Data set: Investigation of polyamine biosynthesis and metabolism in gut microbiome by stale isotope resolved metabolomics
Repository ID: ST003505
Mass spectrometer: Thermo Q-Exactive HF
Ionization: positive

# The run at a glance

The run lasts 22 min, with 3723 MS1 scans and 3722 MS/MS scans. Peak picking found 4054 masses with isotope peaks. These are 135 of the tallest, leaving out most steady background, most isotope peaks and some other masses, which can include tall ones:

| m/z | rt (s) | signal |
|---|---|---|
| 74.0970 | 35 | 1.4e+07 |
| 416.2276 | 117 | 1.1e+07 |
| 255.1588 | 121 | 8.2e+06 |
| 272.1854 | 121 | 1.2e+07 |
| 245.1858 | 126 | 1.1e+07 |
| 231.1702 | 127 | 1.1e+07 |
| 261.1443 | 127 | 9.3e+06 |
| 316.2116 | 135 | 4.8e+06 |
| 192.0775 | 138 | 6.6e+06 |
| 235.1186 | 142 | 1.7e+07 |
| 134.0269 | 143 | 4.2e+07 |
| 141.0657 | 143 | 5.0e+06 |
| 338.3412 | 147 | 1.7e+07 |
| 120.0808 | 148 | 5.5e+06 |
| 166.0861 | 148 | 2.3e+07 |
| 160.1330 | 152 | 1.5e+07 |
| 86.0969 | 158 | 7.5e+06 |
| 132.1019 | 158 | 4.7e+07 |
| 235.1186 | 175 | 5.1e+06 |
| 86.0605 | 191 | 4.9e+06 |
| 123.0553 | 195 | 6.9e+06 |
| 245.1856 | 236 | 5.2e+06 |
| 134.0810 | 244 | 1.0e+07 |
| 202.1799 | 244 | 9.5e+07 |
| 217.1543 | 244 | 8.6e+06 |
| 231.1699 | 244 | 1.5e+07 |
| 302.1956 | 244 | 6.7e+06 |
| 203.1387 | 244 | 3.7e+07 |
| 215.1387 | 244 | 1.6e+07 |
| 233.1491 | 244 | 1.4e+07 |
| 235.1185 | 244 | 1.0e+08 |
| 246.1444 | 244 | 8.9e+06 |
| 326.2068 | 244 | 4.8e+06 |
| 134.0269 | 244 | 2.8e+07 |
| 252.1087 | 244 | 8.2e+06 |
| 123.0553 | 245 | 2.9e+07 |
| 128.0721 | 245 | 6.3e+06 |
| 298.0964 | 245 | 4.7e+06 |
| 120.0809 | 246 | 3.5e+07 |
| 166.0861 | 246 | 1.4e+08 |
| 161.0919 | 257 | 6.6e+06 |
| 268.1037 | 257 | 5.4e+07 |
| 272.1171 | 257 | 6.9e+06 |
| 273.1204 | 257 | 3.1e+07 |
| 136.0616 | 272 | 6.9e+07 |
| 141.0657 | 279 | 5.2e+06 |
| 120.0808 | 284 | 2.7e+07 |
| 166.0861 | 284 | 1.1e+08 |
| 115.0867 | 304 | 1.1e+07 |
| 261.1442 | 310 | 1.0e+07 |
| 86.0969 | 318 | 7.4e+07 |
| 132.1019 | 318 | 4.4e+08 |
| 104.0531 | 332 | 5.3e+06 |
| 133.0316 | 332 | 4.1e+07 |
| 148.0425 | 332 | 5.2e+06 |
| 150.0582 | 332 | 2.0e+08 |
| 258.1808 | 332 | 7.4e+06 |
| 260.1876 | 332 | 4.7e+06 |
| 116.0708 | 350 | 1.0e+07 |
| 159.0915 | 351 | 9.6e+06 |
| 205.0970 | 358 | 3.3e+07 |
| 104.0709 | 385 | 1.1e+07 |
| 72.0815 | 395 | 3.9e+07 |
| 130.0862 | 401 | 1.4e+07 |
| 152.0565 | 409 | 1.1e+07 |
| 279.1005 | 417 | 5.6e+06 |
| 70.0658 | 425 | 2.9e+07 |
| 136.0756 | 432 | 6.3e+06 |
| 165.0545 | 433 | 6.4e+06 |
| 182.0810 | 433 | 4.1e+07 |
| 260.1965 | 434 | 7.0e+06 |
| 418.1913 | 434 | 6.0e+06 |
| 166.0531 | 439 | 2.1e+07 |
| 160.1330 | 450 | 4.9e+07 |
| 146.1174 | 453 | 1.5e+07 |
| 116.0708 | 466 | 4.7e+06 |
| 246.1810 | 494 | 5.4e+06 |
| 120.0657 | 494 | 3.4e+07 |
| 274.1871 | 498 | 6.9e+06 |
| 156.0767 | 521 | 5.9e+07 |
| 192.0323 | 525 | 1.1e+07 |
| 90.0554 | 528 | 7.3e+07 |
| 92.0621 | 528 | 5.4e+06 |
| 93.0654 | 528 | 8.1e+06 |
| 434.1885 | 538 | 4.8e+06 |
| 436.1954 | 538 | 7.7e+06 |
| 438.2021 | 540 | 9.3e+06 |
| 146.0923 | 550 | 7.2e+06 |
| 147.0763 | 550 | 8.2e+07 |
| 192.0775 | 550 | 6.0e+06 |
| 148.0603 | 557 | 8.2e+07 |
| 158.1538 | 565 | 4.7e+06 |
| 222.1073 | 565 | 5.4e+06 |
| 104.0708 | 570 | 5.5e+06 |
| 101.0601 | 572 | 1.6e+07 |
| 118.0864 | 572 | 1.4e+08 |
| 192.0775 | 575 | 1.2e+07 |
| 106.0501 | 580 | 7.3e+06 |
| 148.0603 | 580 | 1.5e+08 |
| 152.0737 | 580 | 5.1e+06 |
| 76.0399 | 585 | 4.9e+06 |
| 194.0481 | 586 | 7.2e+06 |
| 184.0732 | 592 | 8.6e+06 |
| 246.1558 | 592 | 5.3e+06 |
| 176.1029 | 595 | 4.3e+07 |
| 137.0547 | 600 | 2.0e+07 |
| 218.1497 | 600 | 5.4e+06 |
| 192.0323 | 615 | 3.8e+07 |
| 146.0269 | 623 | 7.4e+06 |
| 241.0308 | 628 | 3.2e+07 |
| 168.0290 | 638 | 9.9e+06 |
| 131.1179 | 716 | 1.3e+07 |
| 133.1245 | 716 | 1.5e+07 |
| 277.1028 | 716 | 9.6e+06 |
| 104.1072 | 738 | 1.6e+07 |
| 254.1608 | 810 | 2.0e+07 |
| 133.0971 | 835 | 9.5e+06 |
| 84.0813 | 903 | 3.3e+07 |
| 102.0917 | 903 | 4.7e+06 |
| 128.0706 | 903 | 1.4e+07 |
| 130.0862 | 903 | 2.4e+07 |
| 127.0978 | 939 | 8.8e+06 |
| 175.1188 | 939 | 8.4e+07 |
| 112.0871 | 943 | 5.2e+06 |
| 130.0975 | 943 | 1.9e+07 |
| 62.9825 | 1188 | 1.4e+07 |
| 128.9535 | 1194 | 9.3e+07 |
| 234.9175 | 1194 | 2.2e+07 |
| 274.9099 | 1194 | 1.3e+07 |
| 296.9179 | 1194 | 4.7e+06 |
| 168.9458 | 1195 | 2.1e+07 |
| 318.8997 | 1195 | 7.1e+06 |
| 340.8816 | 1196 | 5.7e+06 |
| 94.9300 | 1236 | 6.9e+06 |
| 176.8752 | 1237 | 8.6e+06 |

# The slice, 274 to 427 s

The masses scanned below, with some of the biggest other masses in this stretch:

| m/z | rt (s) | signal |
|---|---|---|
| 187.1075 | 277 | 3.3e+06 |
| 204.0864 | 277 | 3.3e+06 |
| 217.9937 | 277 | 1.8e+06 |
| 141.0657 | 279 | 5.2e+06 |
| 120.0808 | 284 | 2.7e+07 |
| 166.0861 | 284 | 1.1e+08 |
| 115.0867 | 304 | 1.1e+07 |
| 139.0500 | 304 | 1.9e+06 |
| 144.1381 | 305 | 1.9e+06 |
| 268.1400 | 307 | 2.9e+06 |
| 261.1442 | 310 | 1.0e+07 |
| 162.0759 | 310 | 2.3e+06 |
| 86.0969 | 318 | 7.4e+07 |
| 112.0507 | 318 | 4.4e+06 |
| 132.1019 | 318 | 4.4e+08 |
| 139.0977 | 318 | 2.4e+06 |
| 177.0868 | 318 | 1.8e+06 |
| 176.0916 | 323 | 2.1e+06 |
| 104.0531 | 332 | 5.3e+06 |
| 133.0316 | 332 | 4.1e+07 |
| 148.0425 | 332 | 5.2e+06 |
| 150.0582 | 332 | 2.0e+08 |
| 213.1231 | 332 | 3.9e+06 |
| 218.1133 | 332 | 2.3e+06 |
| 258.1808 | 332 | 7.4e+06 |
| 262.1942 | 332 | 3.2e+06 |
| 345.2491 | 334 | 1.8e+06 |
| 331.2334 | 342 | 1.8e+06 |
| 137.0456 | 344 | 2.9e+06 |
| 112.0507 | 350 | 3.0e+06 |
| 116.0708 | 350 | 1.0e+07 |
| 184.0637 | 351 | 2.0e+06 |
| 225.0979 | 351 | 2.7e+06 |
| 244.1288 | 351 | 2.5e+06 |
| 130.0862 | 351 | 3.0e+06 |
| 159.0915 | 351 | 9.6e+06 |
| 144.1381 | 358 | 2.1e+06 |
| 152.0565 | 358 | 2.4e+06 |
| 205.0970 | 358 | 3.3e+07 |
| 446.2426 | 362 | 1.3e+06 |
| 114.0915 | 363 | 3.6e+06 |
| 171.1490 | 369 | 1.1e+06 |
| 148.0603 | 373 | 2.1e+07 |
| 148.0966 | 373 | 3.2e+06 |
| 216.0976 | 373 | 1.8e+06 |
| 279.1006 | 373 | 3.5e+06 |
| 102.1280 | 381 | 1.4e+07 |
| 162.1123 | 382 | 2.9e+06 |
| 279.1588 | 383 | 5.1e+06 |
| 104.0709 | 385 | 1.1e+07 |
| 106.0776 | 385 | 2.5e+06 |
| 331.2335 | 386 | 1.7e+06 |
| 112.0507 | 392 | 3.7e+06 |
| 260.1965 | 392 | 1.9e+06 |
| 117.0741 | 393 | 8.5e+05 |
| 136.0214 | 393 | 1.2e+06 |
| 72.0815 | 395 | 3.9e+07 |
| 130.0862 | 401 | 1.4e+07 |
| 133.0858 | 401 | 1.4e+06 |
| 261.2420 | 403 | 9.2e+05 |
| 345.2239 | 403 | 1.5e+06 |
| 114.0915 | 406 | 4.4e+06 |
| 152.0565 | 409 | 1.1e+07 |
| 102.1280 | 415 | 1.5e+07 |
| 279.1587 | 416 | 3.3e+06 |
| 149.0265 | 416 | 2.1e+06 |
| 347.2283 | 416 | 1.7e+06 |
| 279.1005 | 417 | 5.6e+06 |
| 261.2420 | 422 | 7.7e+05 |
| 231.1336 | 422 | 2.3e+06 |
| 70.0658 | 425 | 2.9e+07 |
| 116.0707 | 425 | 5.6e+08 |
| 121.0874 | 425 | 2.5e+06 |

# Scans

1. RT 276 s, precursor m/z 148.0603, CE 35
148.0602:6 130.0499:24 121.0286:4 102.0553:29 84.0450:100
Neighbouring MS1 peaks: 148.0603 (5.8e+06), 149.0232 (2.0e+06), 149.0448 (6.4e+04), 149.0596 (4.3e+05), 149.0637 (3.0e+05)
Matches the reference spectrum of glutamic acid. Formula C5H9NO4, ion [M+H]+, structure O=C(O)C(N)CCC(=O)O.
Peaks:
- 148.0602 C5H10NO4+ (precursor)
- 130.0499 C5H8NO3+ loss of H2O
- 102.0553 C4H8NO2+ loss of CH2O2
- 84.0450 C4H6NO+ loss of CH2O2 + H2O

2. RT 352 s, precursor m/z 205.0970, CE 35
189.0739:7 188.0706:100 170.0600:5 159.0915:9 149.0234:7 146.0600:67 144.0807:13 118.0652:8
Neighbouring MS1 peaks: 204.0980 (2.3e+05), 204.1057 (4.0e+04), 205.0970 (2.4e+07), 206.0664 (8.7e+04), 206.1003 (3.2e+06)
[M+H]+ of C11H12N2O2, probably Tryptophan, NC(Cc1c[nH]c2ccccc12)C(=O)O.
Peaks:
- 188.0706 C11H10NO2+ loss of NH3
- 170.0600 C11H8NO+ loss of H2O + NH3
- 159.0915 C10H11N2+ tryptophan immonium
- 146.0600 C9H8NO+ loss of C2H5NO
- 144.0807 C10H10N+ loss of CH3NO2
- 118.0652 C8H8N+ (*c1c[nH]c2ccccc12)
Structure candidates for C11H12N2O2 [M+H]+, most likely first:
- Tryptophan, NC(Cc1c[nH]c2ccccc12)C(=O)O: 0.84
- none of these: 0.16

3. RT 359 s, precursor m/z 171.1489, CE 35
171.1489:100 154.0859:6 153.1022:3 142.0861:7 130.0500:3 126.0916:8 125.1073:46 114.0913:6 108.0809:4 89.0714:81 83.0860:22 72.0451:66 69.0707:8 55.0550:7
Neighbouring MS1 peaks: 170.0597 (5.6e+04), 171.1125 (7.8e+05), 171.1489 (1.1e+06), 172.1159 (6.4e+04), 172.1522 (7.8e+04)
[M+H]+ of C9H18N2O; a weak lead is 3-Cyclohexyl-1,1-dimethylurea, CN(C)C(=O)NC1CCCCC1 or something close to it.
Peaks:
- 171.1489 C9H19N2O+ (precursor)
- 126.0916 C7H12NO+ loss of C2H7N
- 125.1073 C7H13N2+ loss of C2H6O
- 114.0913 C6H12NO+ loss of C3H7N
- 108.0809 C7H10N+
- 89.0714 C3H9N2O+ loss of C6H10
- 83.0860 C6H11+ loss of C3H8N2O
- 72.0451 C3H6NO+ loss of C6H13N
- 69.0707 C5H9+
- 55.0550 C4H7+
Structure candidates for C9H18N2O [M+H]+, most likely first:
- 3-Cyclohexyl-1,1-dimethylurea, CN(C)C(=O)NC1CCCCC1: 0.31
- none of these: 0.69

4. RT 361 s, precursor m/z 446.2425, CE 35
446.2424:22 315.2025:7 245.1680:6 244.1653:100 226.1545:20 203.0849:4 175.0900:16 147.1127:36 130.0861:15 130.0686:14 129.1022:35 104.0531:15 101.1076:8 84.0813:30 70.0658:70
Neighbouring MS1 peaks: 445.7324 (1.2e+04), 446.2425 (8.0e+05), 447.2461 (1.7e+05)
C19H36N5O5S+; most likely C19H35N5O5S as [M+H]+. No structure assigned. Class: Polypeptides.
Peaks:
- 446.2424 C19H36N5O5S+ (precursor)
- 203.0849 C8H15N2O2S+
- 175.0900 C7H15N2OS+
- 147.1127 C6H15N2O2+
- 130.0861 C6H12NO2+
- 130.0686 C6H12NS+
- 129.1022 C6H13N2O+
- 104.0531 C4H10NS+
- 101.1076 C5H13N2+
- 84.0813 C5H10N+
- 70.0658 C4H8N+
Structure candidates for C19H35N5O5S [M+H]+, most likely first:
- CSCCC(N)C(=O)NC(C)C(=O)N1CCCC1C(=O)NC(CCCCN)C(=O)O (in silico): 0.23
- none of these: 0.77

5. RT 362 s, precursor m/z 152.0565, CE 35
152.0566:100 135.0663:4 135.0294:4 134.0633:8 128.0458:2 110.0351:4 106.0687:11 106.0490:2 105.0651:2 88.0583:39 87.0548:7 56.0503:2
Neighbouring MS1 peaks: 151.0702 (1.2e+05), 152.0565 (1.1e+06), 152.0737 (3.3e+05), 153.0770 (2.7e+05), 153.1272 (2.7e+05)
Ion formula probably C5H6N5O+. The call may need more than this one scan.

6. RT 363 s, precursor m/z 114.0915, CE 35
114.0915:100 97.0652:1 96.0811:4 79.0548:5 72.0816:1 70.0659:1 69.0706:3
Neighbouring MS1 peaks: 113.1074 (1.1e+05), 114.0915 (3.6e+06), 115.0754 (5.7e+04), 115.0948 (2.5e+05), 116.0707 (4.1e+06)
[M+H]+ of C6H11NO, probably Caprolactam, OC1=NCCCCC1.
Peaks:
- 114.0915 C6H12NO+ (precursor)
- 97.0652 C6H9O+ loss of NH3
- 96.0811 C6H10N+ loss of H2O
- 79.0548 C6H7+ loss of H2O + NH3
- 72.0816 C4H10N+ loss of C2H2O
- 70.0659 C4H8N+ loss of C2H4O
- 69.0706 C5H9+ loss of CH3NO
Structure candidates for C6H11NO [M+H]+, most likely first:
- Caprolactam, OC1=NCCCCC1: 0.72
- none of these: 0.28

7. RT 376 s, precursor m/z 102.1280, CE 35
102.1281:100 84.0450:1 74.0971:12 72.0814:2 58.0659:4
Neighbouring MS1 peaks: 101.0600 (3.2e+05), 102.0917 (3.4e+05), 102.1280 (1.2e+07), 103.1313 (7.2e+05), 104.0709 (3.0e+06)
[M+H]+ of C6H15N, probably Triethylamine, CCN(CC)CC. Class: Organonitrogen compounds.
Peaks:
- 102.1281 C6H16N+ (precursor)
- 74.0971 C4H12N+ loss of C2H4
- 72.0814 C4H10N+ loss of C2H6
- 58.0659 C3H8N+ loss of C3H8
Structure candidates for C6H15N [M+H]+, most likely first:
- Triethylamine, CCN(CC)CC: 0.77
- none of these: 0.23

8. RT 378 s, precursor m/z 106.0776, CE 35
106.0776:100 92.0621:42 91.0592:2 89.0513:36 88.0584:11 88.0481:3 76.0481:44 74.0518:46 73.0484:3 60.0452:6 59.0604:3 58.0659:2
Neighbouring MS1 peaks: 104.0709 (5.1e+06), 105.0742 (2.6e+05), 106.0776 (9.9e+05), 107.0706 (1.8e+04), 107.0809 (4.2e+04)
Neutral losses: NH3 to 89.0513, CH4O to 74.0518.

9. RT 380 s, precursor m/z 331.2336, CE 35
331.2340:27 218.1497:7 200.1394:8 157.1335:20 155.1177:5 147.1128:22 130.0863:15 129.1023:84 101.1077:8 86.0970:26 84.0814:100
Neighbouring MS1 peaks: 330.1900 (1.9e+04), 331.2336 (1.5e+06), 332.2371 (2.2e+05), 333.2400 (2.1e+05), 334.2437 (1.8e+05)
[M+H]+ of C15H30N4O4; a weak lead is Lys-Ala-Leu, CC(C)CC(NC(=O)C(C)NC(=O)C(N)CCCCN)C(=O)O or something close to it. Class: Polypeptides.
Peaks:
- 331.2340 C15H31N4O4+ (precursor)
- 218.1497 C9H20N3O3+
- 200.1394 C9H18N3O2+
- 157.1335 C8H17N2O+
- 155.1177 C8H15N2O+
- 147.1128 C6H15N2O2+
- 130.0863 C6H12NO2+
- 129.1023 C6H13N2O+
- 101.1077 C5H13N2+
- 86.0970 C5H12N+
- 84.0814 C5H10N+

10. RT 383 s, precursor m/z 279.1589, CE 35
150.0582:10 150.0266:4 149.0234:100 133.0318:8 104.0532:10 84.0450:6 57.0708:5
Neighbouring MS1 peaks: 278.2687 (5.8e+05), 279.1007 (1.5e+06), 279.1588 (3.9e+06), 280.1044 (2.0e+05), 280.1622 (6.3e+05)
[M+H]+ of C16H22O4; probably Dibutyl phthalate, CCCCOC(=O)c1ccccc1C(=O)OCCCC or a near isomer. Class: Benzene and substituted derivatives.
Peaks:
- 149.0234 C8H5O3+
- 57.0708 C4H9+

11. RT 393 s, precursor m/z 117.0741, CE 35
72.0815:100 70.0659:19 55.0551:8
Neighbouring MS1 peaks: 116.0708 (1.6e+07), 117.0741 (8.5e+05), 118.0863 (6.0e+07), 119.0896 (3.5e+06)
Tentatively Proline, O=C(O)C1CCCN1 (C5H9NO2, [M+H]+). What was isolated is the M+1 isotope of that ion.

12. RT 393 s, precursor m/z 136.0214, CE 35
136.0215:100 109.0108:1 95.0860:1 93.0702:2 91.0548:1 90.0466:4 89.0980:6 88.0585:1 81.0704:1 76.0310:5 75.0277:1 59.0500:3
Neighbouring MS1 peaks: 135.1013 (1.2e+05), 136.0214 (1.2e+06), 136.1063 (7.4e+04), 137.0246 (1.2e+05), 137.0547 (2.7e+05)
Ion formula probably C7H6NS+. The call may need more than this one scan.

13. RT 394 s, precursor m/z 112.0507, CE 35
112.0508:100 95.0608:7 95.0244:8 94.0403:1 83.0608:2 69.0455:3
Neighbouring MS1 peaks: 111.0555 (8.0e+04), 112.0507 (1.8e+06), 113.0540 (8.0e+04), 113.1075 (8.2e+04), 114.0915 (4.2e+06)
[M+H]+ of C4H5N3O; a weak lead is Cytosine, N=c1ccnc(O)[nH]1 or something close to it. Class: Diazines.
Peaks:
- 112.0508 C4H6N3O+ (precursor)
- 95.0244 C4H3N2O+ loss of NH3
- 94.0403 C4H4N3+ loss of H2O
- 69.0455 C3H5N2+ loss of HNCO
Structure candidates for C4H5N3O [M+H]+, most likely first:
- Cytosine, N=c1ccnc(O)[nH]1: 0.39
- none of these: 0.61

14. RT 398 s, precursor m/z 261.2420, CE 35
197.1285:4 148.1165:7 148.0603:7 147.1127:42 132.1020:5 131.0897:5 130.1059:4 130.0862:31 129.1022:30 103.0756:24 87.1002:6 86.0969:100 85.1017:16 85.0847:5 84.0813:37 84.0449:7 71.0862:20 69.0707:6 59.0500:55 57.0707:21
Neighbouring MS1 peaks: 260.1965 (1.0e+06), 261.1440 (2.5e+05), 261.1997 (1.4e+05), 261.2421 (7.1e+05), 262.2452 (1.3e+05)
Low-mass fragments fit 103.0756 C5H11O2+, 85.1017 C6H13+, 71.0862 C5H11+.

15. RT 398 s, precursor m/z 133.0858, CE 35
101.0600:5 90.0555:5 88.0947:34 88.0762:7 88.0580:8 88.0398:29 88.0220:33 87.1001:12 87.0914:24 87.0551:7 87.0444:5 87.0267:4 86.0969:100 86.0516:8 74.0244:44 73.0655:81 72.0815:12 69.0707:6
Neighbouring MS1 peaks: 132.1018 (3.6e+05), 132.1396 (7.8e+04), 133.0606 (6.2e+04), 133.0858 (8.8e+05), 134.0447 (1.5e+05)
Neutral losses: C2H4O2 to 73.0655. Low-mass fragments fit 90.0555 C3H8NO2+, 88.0762 C4H10NO+, 88.0398 C3H6NO2+, 87.0551 C3H7N2O+, 87.0444 C4H7O2+, 74.0244 C2H4NO2+, 73.0655 C4H9O+.

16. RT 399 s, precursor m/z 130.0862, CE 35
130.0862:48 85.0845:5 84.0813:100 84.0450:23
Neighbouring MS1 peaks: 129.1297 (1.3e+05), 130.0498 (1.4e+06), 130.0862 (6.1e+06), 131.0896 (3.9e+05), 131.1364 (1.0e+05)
Tentatively Pipecolic acid, O=C(O)C1CCCCN1 (C6H11NO2, [M+H]+).
Peaks:
- 130.0862 C6H12NO2+ (precursor)
- 84.0813 C5H10N+ loss of CH2O2
- 84.0450 C4H6NO+ loss of C2H6O
Structure candidates for C6H11NO2 [M+H]+, most likely first:
- Pipecolic acid, O=C(O)C1CCCCN1: 0.70
- none of these: 0.30

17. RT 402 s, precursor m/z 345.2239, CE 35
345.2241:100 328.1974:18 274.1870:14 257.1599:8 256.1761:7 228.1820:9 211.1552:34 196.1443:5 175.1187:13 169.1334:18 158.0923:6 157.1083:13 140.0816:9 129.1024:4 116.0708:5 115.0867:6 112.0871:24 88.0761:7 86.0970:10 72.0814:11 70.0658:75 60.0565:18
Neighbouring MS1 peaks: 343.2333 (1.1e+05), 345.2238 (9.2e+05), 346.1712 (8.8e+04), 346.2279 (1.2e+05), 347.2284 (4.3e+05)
[M+H]+ of C14H28N6O4; a weak lead is Arg-Val-Ala, CC(NC(=O)C(NC(=O)C(N)CCCN=C(N)N)C(C)C)C(=O)O or something close to it.
Peaks:
- 345.2241 C14H29N6O4+ (precursor)
- 228.1820 C10H22N5O+
- 211.1552 C10H19N4O+
- 196.1443 C10H18N3O+
- 175.1187 C6H15N4O2+
- 169.1334 C9H17N2O+
- 158.0923 C6H12N3O2+
- 157.1083 C6H13N4O+
- 140.0816 C6H10N3O+
- 129.1024 C6H13N2O+
- 116.0708 C5H10NO2+
- 115.0867 C5H11N2O+
- 112.0871 C5H10N3+
- 88.0761 C4H10NO+
- 86.0970 C5H12N+
- 72.0814 C4H10N+
- 70.0658 C4H8N+
Structure candidates for C14H28N6O4 [M+H]+, most likely first:
- Arg-Val-Ala, CC(NC(=O)C(NC(=O)C(N)CCCN=C(N)N)C(C)C)C(=O)O: 0.35
- none of these: 0.65

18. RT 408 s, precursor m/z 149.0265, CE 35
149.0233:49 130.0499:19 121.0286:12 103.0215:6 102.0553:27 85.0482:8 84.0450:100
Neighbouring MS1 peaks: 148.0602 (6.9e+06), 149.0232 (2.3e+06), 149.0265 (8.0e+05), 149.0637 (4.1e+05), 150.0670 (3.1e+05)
Composition C5H9O3S+; not identified further. This ion alone may not settle the call. Some main peaks are unassigned, so the spectrum may be mixed. The spectrum may be mixed.

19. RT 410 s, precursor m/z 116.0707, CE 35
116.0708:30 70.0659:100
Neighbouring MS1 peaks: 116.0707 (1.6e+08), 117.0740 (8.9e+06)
Composition C5H10NO2+; not identified further. Class: Carboxylic acids and derivatives. Possibly formed in the source.
Peaks:
- 116.0708 C5H10NO2+ (precursor)
- 70.0659 C4H8N+ loss of CH2O2

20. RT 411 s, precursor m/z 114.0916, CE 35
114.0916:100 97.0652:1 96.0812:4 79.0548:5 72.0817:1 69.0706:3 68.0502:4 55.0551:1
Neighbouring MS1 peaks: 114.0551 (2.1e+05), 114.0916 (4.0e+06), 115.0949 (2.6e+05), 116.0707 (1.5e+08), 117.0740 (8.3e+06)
[M+H]+ of C6H11NO, probably Caprolactam, OC1=NCCCCC1.
Peaks:
- 114.0916 C6H12NO+ (precursor)
- 97.0652 C6H9O+ loss of NH3
- 96.0812 C6H10N+ loss of H2O
- 79.0548 C6H7+ loss of H2O + NH3
- 72.0817 C4H10N+ loss of C2H2O
- 69.0706 C5H9+ loss of CH3NO
- 68.0502 C4H6N+ loss of C2H6O
- 55.0551 C4H7+ loss of C2H5NO
Structure candidates for C6H11NO [M+H]+, most likely first:
- Caprolactam, OC1=NCCCCC1: 0.70
- none of these: 0.30

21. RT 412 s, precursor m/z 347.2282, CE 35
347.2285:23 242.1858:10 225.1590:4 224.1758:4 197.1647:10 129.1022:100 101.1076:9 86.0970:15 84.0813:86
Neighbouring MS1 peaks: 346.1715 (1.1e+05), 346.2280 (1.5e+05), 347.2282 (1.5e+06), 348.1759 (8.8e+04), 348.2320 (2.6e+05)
[M+H]+ of C15H30N4O5; a weak lead is Lys-Leu-Ser, CC(C)CC(NC(=O)C(N)CCCCN)C(=O)NC(CO)C(=O)O or something close to it. Class: Polypeptides.
Peaks:
- 347.2285 C15H31N4O5+ (precursor)
- 224.1758 C12H22N3O+
- 197.1647 C11H21N2O+
- 129.1022 C6H13N2O+
- 101.1076 C5H13N2+
- 86.0970 C5H12N+
- 84.0813 C5H10N+
Structure candidates for C15H30N4O5 [M+H]+, most likely first:
- Lys-Leu-Ser, CC(C)CC(NC(=O)C(N)CCCCN)C(=O)NC(CO)C(=O)O: 0.21
- Lys-Ile-Ser, CCC(C)C(NC(=O)C(N)CCCCN)C(=O)NC(CO)C(=O)O: 0.05
- none of these: 0.74

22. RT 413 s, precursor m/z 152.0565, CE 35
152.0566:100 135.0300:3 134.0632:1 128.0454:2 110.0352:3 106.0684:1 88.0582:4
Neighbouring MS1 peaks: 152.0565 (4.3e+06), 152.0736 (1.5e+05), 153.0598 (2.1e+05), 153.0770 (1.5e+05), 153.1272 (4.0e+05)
Composition C5H6N5O+; not identified further.

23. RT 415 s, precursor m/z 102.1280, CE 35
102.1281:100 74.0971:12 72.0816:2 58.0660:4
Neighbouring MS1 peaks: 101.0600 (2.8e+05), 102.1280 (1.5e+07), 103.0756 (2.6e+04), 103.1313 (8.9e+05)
[M+H]+ of C6H15N, probably Triethylamine, CCN(CC)CC. Class: Organonitrogen compounds.
Peaks:
- 102.1281 C6H16N+ (precursor)
- 74.0971 C4H12N+ loss of C2H4
- 72.0816 C4H10N+ loss of C2H6
- 58.0660 C3H8N+ loss of C3H8
Structure candidates for C6H15N [M+H]+, most likely first:
- Triethylamine, CCN(CC)CC: 0.77
- none of these: 0.23

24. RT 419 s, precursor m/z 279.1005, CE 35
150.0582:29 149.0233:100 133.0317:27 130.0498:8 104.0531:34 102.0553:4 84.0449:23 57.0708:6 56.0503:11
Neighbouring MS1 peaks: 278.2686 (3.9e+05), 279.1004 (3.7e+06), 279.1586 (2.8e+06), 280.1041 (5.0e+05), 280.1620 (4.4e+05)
[M+H]+ of C10H18N2O5S, probably gamma-Glutamylmethionine, CSCCC(NC(=O)CCC(N)C(=O)O)C(=O)O. Class: Carboxylic acids and derivatives.
Peaks:
- 150.0582 C5H12NO2S+ (*NC(CCSC)C(=O)O)
- 149.0233 C8H5O3+
- 133.0317 C5H9O2S+ (*C(CCSC)C(=O)O)
- 130.0498 C5H8NO3+ (*C(=O)CCC(N)C(=O)O)
- 104.0531 C4H10NS+
- 102.0553 C4H8NO2+ (*CCC(N)C(=O)O)
- 84.0449 C4H6NO+
- 57.0708 C4H9+
- 56.0503 C3H6N+
Structure candidates for C10H18N2O5S [M+H]+, most likely first:
- gamma-Glutamylmethionine, CSCCC(NC(=O)CCC(N)C(=O)O)C(=O)O: 0.71
- none of these: 0.29

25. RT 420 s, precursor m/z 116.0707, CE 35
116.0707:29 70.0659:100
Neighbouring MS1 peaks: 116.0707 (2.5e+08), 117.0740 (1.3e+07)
Composition C5H10NO2+; not identified further. Class: Carboxylic acids and derivatives. Possibly formed in the source.
Peaks:
- 116.0707 C5H10NO2+ (precursor)
- 70.0659 C4H8N+ loss of CH2O2

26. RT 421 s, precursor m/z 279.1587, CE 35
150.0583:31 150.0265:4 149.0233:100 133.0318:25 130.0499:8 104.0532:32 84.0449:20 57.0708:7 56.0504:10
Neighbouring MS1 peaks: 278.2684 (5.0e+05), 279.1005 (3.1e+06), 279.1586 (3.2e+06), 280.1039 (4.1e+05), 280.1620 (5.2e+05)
[M+H]+ of C16H22O4; probably Dibutyl phthalate, CCCCOC(=O)c1ccccc1C(=O)OCCCC or a near isomer. Some main peaks are unassigned, so the spectrum may be mixed.

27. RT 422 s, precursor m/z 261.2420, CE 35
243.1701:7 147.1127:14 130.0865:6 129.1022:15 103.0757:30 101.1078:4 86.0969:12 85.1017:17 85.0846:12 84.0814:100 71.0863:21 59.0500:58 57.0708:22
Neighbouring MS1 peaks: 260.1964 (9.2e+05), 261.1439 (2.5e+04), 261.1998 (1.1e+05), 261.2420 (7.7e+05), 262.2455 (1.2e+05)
Low-mass fragments fit 103.0757 C5H11O2+, 85.1017 C6H13+.

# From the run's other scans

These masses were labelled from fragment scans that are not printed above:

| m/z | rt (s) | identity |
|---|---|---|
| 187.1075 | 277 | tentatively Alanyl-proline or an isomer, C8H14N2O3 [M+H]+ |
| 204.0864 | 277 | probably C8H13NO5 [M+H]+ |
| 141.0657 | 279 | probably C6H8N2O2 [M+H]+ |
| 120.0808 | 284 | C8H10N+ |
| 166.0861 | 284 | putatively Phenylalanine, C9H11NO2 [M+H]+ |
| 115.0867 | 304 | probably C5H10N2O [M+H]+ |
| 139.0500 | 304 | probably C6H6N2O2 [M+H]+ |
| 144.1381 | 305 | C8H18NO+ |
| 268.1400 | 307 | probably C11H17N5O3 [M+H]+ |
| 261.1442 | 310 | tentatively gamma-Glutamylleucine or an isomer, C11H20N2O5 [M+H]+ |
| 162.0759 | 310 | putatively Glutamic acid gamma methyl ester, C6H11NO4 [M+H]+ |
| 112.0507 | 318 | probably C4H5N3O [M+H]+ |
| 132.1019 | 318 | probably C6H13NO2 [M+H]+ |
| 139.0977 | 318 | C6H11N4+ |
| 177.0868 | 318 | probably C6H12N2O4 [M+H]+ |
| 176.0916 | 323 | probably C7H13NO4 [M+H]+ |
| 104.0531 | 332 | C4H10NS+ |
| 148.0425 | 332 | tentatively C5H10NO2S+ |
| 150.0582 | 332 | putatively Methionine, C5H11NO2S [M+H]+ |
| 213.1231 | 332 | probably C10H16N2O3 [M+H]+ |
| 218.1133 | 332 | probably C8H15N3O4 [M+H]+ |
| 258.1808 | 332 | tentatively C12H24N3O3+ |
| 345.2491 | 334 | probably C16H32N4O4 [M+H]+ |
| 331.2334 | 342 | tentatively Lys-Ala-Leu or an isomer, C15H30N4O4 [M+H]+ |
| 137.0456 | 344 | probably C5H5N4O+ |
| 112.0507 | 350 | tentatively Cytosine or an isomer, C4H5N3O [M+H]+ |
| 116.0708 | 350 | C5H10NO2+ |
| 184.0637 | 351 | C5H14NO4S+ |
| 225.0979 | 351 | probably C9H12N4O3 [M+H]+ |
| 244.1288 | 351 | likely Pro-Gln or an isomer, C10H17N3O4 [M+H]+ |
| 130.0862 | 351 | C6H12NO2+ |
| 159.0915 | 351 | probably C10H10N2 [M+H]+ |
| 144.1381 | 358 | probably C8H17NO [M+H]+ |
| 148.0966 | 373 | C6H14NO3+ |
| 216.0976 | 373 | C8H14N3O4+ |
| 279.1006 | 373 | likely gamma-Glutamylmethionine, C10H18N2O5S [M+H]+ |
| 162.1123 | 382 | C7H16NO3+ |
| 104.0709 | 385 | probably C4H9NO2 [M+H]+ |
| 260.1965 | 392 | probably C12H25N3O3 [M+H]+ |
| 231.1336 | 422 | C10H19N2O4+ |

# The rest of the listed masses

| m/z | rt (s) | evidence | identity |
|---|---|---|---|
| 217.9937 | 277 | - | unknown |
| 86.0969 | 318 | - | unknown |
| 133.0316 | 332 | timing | probably [M+H-NH3]+ of the molecule that gives 150.0582 (putatively Methionine) |
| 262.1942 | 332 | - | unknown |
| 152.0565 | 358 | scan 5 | tentatively C5H6N5O+ |
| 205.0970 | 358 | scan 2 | likely Tryptophan, C11H12N2O2 [M+H]+ |
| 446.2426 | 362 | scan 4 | probably C19H35N5O5S [M+H]+ |
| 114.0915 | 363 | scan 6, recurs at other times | likely Caprolactam, C6H11NO [M+H]+, usually a lab contaminant (perhaps background, or a peak's tail) |
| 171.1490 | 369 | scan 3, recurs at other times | tentatively 3-Cyclohexyl-1,1-dimethylurea or an isomer, C9H18N2O [M+H]+ (perhaps background, or a peak's tail) |
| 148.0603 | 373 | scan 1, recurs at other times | putatively glutamic acid, C5H9NO4 [M+H]+ (perhaps background, or a peak's tail) |
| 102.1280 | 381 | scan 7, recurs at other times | likely Triethylamine, C6H15N [M+H]+, usually a lab contaminant (perhaps background, or a peak's tail) |
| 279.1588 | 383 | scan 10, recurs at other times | likely Dibutyl phthalate or an isomer, C16H22O4 [M+H]+, usually a lab contaminant (perhaps background, or a peak's tail) |
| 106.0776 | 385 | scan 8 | unknown |
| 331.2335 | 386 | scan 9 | tentatively Lys-Ala-Leu or an isomer, C15H30N4O4 [M+H]+ |
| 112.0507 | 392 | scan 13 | tentatively Cytosine or an isomer, C4H5N3O [M+H]+ |
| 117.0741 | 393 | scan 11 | perhaps an isotope peak of C5H10NO2+ |
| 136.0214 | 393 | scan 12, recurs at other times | tentatively C7H6NS+ (perhaps background, or a peak's tail) |
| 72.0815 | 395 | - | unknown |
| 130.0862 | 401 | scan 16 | tentatively Pipecolic acid, C6H11NO2 [M+H]+ |
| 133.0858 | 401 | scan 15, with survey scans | probably an isotope peak of 130.0862 |
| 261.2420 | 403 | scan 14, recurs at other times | unknown (perhaps background, or a peak's tail) |
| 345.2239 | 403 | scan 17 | tentatively Arg-Val-Ala or an isomer, C14H28N6O4 [M+H]+ |
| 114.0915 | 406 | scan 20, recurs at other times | likely Caprolactam, C6H11NO [M+H]+, usually a lab contaminant (perhaps background, or a peak's tail) |
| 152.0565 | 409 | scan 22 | probably C5H6N5O+ |
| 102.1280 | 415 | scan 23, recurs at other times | likely Triethylamine, C6H15N [M+H]+, usually a lab contaminant (perhaps background, or a peak's tail) |
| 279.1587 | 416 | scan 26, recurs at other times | likely Dibutyl phthalate or an isomer, C16H22O4 [M+H]+ (the spectrum may be mixed), usually a lab contaminant (perhaps background, or a peak's tail) |
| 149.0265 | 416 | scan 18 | probably C5H9O3S+ (the spectrum may be mixed) |
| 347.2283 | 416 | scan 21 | tentatively Lys-Leu-Ser or an isomer, C15H30N4O5 [M+H]+ |
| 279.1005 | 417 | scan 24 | likely gamma-Glutamylmethionine, C10H18N2O5S [M+H]+ |
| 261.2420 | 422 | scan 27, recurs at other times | unknown (perhaps background, or a peak's tail) |
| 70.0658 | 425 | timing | probably an in-source fragment of the molecule that gives 116.0707 (C5H10NO2+) |
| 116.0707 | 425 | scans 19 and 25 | C5H10NO2+ |
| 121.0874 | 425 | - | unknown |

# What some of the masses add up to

- At 332 s, 2 masses probably come from one molecule, putatively Methionine (C5H11NO2S): 150.0582 [M+H]+ and 133.0316 [M+H-NH3]+.